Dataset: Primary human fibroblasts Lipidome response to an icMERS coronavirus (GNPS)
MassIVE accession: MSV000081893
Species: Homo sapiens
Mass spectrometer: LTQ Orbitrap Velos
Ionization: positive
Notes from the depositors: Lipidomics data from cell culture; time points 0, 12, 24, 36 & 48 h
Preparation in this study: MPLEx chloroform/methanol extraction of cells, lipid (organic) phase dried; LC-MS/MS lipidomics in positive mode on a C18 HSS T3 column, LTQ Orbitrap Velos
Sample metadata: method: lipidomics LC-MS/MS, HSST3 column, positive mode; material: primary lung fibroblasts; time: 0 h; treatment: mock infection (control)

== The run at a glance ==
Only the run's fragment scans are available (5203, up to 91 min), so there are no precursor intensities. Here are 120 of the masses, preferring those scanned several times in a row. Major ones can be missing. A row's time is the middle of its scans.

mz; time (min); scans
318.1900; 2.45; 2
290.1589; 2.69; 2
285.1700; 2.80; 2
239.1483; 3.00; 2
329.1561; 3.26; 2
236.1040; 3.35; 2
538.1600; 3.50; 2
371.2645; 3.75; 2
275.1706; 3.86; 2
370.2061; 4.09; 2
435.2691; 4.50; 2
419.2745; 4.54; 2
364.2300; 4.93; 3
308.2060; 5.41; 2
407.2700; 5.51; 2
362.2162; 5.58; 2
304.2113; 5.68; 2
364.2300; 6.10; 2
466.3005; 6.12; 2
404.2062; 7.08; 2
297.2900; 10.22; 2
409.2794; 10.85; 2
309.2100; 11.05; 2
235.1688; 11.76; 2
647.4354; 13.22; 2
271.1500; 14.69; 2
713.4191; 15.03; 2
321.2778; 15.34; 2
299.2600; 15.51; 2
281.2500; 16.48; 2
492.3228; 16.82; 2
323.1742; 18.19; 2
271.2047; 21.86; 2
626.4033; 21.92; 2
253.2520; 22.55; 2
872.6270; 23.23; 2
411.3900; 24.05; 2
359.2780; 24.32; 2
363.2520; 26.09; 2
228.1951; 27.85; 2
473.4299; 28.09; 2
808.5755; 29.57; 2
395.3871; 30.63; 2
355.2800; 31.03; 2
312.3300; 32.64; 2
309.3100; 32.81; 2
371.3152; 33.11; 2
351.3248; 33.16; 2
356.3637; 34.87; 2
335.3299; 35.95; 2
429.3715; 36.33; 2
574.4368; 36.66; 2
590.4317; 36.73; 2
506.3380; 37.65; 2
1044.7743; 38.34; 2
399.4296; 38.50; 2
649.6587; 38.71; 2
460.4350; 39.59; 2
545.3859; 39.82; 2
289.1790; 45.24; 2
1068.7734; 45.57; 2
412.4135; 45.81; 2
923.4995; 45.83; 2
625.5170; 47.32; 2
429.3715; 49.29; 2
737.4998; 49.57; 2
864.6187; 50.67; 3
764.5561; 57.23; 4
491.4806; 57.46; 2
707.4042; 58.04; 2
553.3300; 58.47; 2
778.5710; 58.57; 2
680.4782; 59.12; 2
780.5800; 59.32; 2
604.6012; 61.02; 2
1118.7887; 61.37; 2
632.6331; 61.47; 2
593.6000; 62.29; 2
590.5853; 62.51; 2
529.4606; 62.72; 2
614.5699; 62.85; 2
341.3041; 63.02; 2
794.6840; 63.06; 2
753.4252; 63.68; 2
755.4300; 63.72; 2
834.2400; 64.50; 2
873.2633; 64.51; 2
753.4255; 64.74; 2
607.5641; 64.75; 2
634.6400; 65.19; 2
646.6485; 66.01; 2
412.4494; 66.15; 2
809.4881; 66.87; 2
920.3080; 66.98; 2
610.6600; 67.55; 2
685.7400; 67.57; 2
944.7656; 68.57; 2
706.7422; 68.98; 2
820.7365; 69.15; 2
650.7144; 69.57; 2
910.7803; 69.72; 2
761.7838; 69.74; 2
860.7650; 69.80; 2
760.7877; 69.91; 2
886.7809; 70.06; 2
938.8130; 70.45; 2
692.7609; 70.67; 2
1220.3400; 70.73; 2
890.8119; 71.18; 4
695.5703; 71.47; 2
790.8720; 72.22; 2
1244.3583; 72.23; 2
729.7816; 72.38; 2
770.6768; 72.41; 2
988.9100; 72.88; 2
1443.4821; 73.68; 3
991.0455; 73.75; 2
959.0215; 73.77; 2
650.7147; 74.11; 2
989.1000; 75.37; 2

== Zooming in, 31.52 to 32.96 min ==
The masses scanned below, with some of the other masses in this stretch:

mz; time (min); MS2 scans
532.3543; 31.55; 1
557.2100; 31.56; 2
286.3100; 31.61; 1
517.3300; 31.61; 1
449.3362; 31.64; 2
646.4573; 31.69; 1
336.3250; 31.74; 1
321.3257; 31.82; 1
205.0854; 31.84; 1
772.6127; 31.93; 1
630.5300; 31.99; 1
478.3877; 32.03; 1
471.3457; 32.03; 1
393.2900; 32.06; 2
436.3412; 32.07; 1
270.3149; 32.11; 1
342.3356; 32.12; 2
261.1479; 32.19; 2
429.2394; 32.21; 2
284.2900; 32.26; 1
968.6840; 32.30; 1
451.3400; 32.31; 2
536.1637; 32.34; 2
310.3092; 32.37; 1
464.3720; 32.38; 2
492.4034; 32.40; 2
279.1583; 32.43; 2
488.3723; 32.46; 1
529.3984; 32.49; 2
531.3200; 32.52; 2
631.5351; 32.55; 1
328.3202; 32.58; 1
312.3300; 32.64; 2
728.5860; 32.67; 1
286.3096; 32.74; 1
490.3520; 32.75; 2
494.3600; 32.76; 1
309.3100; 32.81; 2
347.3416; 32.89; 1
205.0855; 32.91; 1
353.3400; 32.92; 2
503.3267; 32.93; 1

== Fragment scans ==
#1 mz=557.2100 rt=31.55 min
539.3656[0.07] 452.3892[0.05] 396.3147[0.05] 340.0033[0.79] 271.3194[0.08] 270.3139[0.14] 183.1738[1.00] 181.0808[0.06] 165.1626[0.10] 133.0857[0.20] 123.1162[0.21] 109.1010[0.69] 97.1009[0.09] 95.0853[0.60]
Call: Low-mass fragments fit 165.1626 C12H21+, 133.0857 C6H13O3+, 123.1162 C9H15+, 109.1010 C8H13+, 97.1009 C7H13+, 95.0853 C7H11+. No formula scored well. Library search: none.

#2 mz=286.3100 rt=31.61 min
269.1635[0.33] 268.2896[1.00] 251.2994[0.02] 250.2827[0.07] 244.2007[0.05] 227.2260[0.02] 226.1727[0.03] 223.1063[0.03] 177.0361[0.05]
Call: Best ion formula, uncertain: C18H40NO+. This scan alone may not settle the call.

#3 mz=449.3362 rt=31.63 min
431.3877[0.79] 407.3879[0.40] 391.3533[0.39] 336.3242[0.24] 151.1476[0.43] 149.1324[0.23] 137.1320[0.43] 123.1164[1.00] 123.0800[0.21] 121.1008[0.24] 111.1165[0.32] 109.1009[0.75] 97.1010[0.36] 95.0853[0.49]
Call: Low-mass fragments fit 151.1476 C11H19+, 149.1324 C11H17+, 137.1320 C10H17+, 123.1164 C9H15+, 121.1008 C9H13+, 111.1165 C8H15+, 109.1009 C8H13+, 97.1010 C7H13+, 95.0853 C7H11+. No formula scored well. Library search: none.

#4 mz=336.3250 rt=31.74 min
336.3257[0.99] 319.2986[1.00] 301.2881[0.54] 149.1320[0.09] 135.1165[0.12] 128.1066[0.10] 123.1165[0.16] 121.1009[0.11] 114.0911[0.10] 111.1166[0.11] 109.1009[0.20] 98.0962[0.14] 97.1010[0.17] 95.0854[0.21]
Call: A weak lead: FA 22:2 amide, C22H41NO, [M+H]+.
Peak assignments:
- 95.0854: C7H11+
- 97.1010: C7H13+
- 98.0962: C6H12N+
- 109.1009: C8H13+
- 111.1166: C8H15+
- 114.0911: C6H12NO+
- 121.1009: C9H13+
- 123.1165: C9H15+
- 128.1066: C7H14NO+
- 135.1165: C10H15+
- 149.1320: C11H17+
- 301.2881: C22H37+ (loss of H2O + NH3)
- 319.2986: C22H39O+ (loss of NH3)
- 336.3257: C22H42NO+ precursor

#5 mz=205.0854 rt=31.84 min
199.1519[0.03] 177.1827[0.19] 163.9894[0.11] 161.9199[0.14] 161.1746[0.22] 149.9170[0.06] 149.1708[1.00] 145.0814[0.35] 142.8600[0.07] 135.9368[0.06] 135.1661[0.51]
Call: The ion is C12H13O3+. This scan alone may not settle the call. Some main peaks are unassigned, so the spectrum may be mixed.

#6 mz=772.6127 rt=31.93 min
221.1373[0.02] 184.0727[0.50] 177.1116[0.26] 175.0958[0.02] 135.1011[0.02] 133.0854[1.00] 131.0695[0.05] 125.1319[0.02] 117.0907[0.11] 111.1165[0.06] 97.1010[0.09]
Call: Low-mass fragments fit 111.1165 C8H15+, 97.1010 C7H13+. No formula scored well. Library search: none.

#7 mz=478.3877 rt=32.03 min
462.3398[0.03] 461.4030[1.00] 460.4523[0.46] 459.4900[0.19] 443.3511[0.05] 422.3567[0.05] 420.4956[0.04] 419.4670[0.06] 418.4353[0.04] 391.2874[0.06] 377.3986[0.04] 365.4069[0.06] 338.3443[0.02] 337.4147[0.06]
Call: Best ion formula, uncertain: C29H52NO4+. This scan alone may not settle the call. Some main peaks are unassigned, so the spectrum may be mixed.

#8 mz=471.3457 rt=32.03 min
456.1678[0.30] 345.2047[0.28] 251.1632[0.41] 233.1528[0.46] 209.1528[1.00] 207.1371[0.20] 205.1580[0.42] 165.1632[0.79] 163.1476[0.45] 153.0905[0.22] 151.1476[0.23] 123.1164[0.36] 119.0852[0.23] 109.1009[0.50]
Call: Ion C30H47O4+, likely [M+H]+ of C30H46O4; structure open.
Peak assignments:
- 109.1009: C8H13+
- 119.0852: C9H11+
- 123.1164: C9H15+
- 151.1476: C11H19+
- 153.0905: C9H13O2+
- 163.1476: C12H19+
- 165.1632: C12H21+
- 205.1580: C14H21O+
- 207.1371: C13H19O2+
- 209.1528: C13H21O2+
- 233.1528: C15H21O2+
- 251.1632: C15H23O3+
- 345.2047: C21H29O4+

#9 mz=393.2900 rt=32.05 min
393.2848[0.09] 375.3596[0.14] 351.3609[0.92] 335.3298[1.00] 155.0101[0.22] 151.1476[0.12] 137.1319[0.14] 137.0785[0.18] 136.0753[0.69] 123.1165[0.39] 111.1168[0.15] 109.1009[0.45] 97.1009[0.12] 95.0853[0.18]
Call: Low-mass fragments fit 151.1476 C11H19+, 137.1319 C10H17+, 123.1165 C9H15+, 111.1168 C8H15+, 109.1009 C8H13+, 97.1009 C7H13+, 95.0853 C7H11+. No formula scored well. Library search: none.

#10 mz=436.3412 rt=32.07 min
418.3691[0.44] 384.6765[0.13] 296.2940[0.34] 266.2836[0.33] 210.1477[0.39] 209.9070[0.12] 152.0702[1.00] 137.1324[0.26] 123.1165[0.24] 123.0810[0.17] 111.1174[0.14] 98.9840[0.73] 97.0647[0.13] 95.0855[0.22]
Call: Best ion formula, uncertain: C26H46NO4+.
Peak assignments:
- 95.0855: C7H11+
- 97.0647: C6H9O+
- 111.1174: C8H15+
- 123.0810: C8H11O+
- 123.1165: C9H15+
- 137.1324: C10H17+
- 152.0702: C8H10NO2+
- 210.1477: C12H20NO2+
- 266.2836: C18H36N+
- 296.2940: C19H38NO+

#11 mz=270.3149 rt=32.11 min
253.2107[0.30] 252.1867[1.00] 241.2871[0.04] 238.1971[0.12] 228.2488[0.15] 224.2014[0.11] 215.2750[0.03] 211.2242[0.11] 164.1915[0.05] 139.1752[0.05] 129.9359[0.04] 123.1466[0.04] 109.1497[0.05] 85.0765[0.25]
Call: Best ion formula, uncertain: C18H40N+. Some main peaks are unassigned, so the spectrum may be mixed.

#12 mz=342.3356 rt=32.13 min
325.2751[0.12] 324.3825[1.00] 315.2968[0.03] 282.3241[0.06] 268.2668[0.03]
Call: Best ion formula, uncertain: C21H44NO2+. Some main peaks are unassigned, so the spectrum may be mixed.

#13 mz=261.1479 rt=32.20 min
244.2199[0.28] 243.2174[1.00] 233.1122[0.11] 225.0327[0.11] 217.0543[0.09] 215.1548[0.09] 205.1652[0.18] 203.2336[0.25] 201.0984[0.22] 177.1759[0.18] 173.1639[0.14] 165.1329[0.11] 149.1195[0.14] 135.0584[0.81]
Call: Best ion formula, uncertain: C16H21O3+. This scan alone may not settle the call. Some main peaks are unassigned, so the spectrum may be mixed.

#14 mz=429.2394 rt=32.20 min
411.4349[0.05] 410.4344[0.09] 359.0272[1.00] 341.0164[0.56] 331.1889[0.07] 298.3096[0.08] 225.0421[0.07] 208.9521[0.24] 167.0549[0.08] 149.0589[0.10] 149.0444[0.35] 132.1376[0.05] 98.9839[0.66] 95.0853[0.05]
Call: Likely siloxane background ion.

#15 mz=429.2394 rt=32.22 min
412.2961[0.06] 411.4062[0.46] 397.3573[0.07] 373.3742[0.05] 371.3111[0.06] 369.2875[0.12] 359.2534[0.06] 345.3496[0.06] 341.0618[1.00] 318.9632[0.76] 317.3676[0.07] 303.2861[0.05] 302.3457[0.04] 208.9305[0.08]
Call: Likely siloxane background ion. This scan alone may not settle the call.

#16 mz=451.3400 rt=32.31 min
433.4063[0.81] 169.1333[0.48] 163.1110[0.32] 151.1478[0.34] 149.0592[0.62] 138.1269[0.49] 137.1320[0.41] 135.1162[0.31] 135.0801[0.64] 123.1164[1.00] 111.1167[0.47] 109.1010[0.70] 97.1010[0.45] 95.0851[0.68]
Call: Low-mass fragments fit 151.1478 C11H19+, 138.1269 C9H16N+, 137.1320 C10H17+, 135.1162 C10H15+, 123.1164 C9H15+, 111.1167 C8H15+, 109.1010 C8H13+, 97.1010 C7H13+, 95.0851 C7H11+. No formula scored well. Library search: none.

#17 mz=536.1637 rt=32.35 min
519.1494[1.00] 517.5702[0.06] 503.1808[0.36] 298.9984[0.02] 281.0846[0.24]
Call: Likely siloxane background ion. This scan alone may not settle the call.

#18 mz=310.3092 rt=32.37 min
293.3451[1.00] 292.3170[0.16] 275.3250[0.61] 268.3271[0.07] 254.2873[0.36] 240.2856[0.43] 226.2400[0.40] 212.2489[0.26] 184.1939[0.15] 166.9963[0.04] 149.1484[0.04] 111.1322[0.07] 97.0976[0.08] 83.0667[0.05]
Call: Best ion formula, uncertain: C20H40NO+. Some main peaks are unassigned, so the spectrum may be mixed.

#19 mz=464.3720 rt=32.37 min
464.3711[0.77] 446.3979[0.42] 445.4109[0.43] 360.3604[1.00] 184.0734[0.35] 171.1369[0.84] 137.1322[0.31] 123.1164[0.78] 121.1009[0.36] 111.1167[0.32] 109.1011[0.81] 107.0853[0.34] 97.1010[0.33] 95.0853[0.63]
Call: Candidate ion formulas, none certain: C28H50NO4+, score 0.74. Assuming C28H50NO4+: assigned ions: 360.3604 C25H46N+, 171.1369 C10H19O2+, 137.1322 C10H17+, 123.1164 C9H15+, 121.1009 C9H13+, 111.1167 C8H15+, 109.1011 C8H13+, 107.0853 C8H11+, 97.1010 C7H13+, 95.0853 C7H11+. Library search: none.

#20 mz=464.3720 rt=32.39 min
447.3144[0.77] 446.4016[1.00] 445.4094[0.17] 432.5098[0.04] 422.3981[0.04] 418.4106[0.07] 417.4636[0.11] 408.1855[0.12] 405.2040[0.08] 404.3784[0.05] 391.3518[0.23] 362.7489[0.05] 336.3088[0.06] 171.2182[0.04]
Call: Best ion formula, uncertain: C28H50NO4+. Some main peaks are unassigned, so the spectrum may be mixed.

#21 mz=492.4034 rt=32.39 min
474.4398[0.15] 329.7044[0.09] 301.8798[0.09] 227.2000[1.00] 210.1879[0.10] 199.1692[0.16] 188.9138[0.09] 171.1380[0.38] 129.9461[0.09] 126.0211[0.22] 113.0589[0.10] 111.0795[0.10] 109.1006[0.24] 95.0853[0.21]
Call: Best ion formula, uncertain: C30H54NO4+.
Peak assignments:
- 95.0853: C7H11+
- 109.1006: C8H13+
- 111.0795: C7H11O+
- 113.0589: C6H9O2+
- 171.1380: C10H19O2+
- 199.1692: C12H23O2+
- 227.2000: C14H27O2+

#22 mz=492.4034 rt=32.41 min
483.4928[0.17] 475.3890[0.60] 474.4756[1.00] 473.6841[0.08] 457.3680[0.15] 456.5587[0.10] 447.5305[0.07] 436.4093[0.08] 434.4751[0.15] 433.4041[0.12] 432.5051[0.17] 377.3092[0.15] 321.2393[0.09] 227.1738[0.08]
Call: Best ion formula, uncertain: C30H54NO4+. Some main peaks are unassigned, so the spectrum may be mixed.

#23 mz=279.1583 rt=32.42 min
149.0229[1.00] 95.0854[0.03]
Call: [M+H]+ of C16H22O4; a weak lead is Dibutyl phthalate, CCCCOC(=O)c1ccccc1C(=O)OCCCC or something close to it.
Peak assignments:
- 149.0229: C8H5O3+

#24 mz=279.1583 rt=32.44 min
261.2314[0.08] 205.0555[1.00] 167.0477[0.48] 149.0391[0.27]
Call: The ion is C16H23O4+. This scan alone may not settle the call. Some main peaks are unassigned, so the spectrum may be mixed.

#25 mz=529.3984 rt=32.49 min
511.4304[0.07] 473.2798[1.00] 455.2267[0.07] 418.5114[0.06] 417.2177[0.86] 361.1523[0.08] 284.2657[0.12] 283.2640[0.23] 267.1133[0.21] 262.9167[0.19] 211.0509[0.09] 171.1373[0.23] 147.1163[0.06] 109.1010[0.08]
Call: Best ion formula, uncertain: C32H53N2O4+. This scan alone may not settle the call. Some main peaks are unassigned, so the spectrum may be mixed.

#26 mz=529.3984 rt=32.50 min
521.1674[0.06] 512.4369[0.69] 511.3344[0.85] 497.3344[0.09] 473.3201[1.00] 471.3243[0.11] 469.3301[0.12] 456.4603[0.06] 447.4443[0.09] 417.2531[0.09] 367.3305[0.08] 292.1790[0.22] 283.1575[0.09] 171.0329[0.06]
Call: Best ion formula, uncertain: C32H53N2O4+. This scan alone may not settle the call. Some main peaks are unassigned, so the spectrum may be mixed.

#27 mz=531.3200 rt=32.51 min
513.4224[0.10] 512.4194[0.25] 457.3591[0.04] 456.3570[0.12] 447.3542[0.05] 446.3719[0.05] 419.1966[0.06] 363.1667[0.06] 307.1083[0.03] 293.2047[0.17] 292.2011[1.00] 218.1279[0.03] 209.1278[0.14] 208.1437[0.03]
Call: Best ion formula, uncertain: C34H39N6+. This scan alone may not settle the call.

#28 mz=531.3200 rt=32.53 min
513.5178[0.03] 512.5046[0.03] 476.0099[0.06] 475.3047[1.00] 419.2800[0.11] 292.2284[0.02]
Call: Best ion formula, uncertain: C34H39N6+. This scan alone may not settle the call. Some main peaks are unassigned, so the spectrum may be mixed.

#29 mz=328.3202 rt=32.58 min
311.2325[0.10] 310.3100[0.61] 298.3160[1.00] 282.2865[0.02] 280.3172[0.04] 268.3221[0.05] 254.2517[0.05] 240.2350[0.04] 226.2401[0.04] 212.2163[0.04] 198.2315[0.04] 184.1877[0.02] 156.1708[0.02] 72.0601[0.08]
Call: Best ion formula, uncertain: C20H42NO2+.

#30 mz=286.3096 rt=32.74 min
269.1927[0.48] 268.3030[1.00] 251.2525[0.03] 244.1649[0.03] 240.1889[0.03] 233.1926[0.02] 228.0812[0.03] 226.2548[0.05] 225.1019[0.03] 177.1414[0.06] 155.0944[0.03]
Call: Best ion formula, uncertain: C18H40NO+.

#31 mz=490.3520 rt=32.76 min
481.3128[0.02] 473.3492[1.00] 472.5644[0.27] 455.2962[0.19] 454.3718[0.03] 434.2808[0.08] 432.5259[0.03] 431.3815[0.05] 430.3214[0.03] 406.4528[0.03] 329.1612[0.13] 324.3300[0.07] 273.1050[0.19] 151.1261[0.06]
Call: Best ion formula, uncertain: C29H48NO5+.
Peak assignments:
- 473.3492: C29H47NO4+•

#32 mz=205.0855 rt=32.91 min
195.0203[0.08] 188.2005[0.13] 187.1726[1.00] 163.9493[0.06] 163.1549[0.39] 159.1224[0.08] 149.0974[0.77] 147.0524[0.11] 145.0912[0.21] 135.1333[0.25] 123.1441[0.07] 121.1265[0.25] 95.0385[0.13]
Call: The ion is C12H13O3+. This scan alone may not settle the call. Some main peaks are unassigned, so the spectrum may be mixed.

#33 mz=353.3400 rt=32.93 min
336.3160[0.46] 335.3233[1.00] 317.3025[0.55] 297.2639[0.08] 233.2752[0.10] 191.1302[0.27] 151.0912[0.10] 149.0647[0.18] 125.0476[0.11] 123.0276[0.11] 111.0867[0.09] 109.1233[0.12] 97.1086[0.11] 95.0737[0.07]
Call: The ion is C23H45O2+. This scan alone may not settle the call. Some main peaks are unassigned, so the spectrum may be mixed.

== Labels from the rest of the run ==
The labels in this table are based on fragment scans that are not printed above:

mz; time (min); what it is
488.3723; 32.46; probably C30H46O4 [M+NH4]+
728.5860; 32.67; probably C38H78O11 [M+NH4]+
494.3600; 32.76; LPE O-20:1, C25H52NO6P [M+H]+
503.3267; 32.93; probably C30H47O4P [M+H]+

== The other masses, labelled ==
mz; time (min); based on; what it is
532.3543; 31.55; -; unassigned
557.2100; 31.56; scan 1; unassigned
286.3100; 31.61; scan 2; tentatively C18H40NO+
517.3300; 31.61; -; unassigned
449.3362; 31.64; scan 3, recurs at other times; unassigned (perhaps background, or a peak's tail)
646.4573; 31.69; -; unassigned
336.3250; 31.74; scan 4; tentatively FA 22:2 amide, C22H41NO [M+H]+, usually a lab contaminant
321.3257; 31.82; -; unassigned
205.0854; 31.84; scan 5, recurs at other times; probably C12H13O3+ (the spectrum may be mixed) (perhaps background, or a peak's tail)
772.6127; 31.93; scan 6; unassigned
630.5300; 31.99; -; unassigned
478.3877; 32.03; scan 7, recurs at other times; tentatively C29H52NO4+ (the spectrum may be mixed) (perhaps background, or a peak's tail)
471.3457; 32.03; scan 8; probably C30H46O4 [M+H]+
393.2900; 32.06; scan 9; unassigned
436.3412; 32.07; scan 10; tentatively C26H46NO4+
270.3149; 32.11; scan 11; tentatively C18H40N+ (the spectrum may be mixed)
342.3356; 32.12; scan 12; tentatively C21H44NO2+ (the spectrum may be mixed)
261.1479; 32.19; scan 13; tentatively C16H21O3+ (the spectrum may be mixed)
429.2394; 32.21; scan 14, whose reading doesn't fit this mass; unassigned
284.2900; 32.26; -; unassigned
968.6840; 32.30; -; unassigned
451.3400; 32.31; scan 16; unassigned
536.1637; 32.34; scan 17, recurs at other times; probably a siloxane background ion (perhaps background, or a peak's tail)
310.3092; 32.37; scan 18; tentatively C20H40NO+ (the spectrum may be mixed)
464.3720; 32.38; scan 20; tentatively C28H50NO4+ (the spectrum may be mixed)
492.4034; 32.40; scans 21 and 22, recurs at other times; tentatively C30H54NO4+ (perhaps background, or a peak's tail)
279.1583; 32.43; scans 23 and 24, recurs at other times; tentatively Dibutyl phthalate or an isomer, C16H22O4 [M+H]+, usually a lab contaminant (perhaps background, or a peak's tail)
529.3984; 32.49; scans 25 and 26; tentatively C32H53N2O4+ (the spectrum may be mixed)
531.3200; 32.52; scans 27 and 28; tentatively C34H39N6+
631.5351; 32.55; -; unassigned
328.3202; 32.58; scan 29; tentatively C20H42NO2+
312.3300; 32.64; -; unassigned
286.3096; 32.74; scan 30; tentatively C18H40NO+
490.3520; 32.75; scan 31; tentatively C29H48NO5+
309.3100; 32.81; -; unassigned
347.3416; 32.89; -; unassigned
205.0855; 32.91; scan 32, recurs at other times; probably C12H13O3+ (the spectrum may be mixed) (perhaps background, or a peak's tail)
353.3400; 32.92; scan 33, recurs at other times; probably C23H45O2+ (the spectrum may be mixed) (perhaps background, or a peak's tail)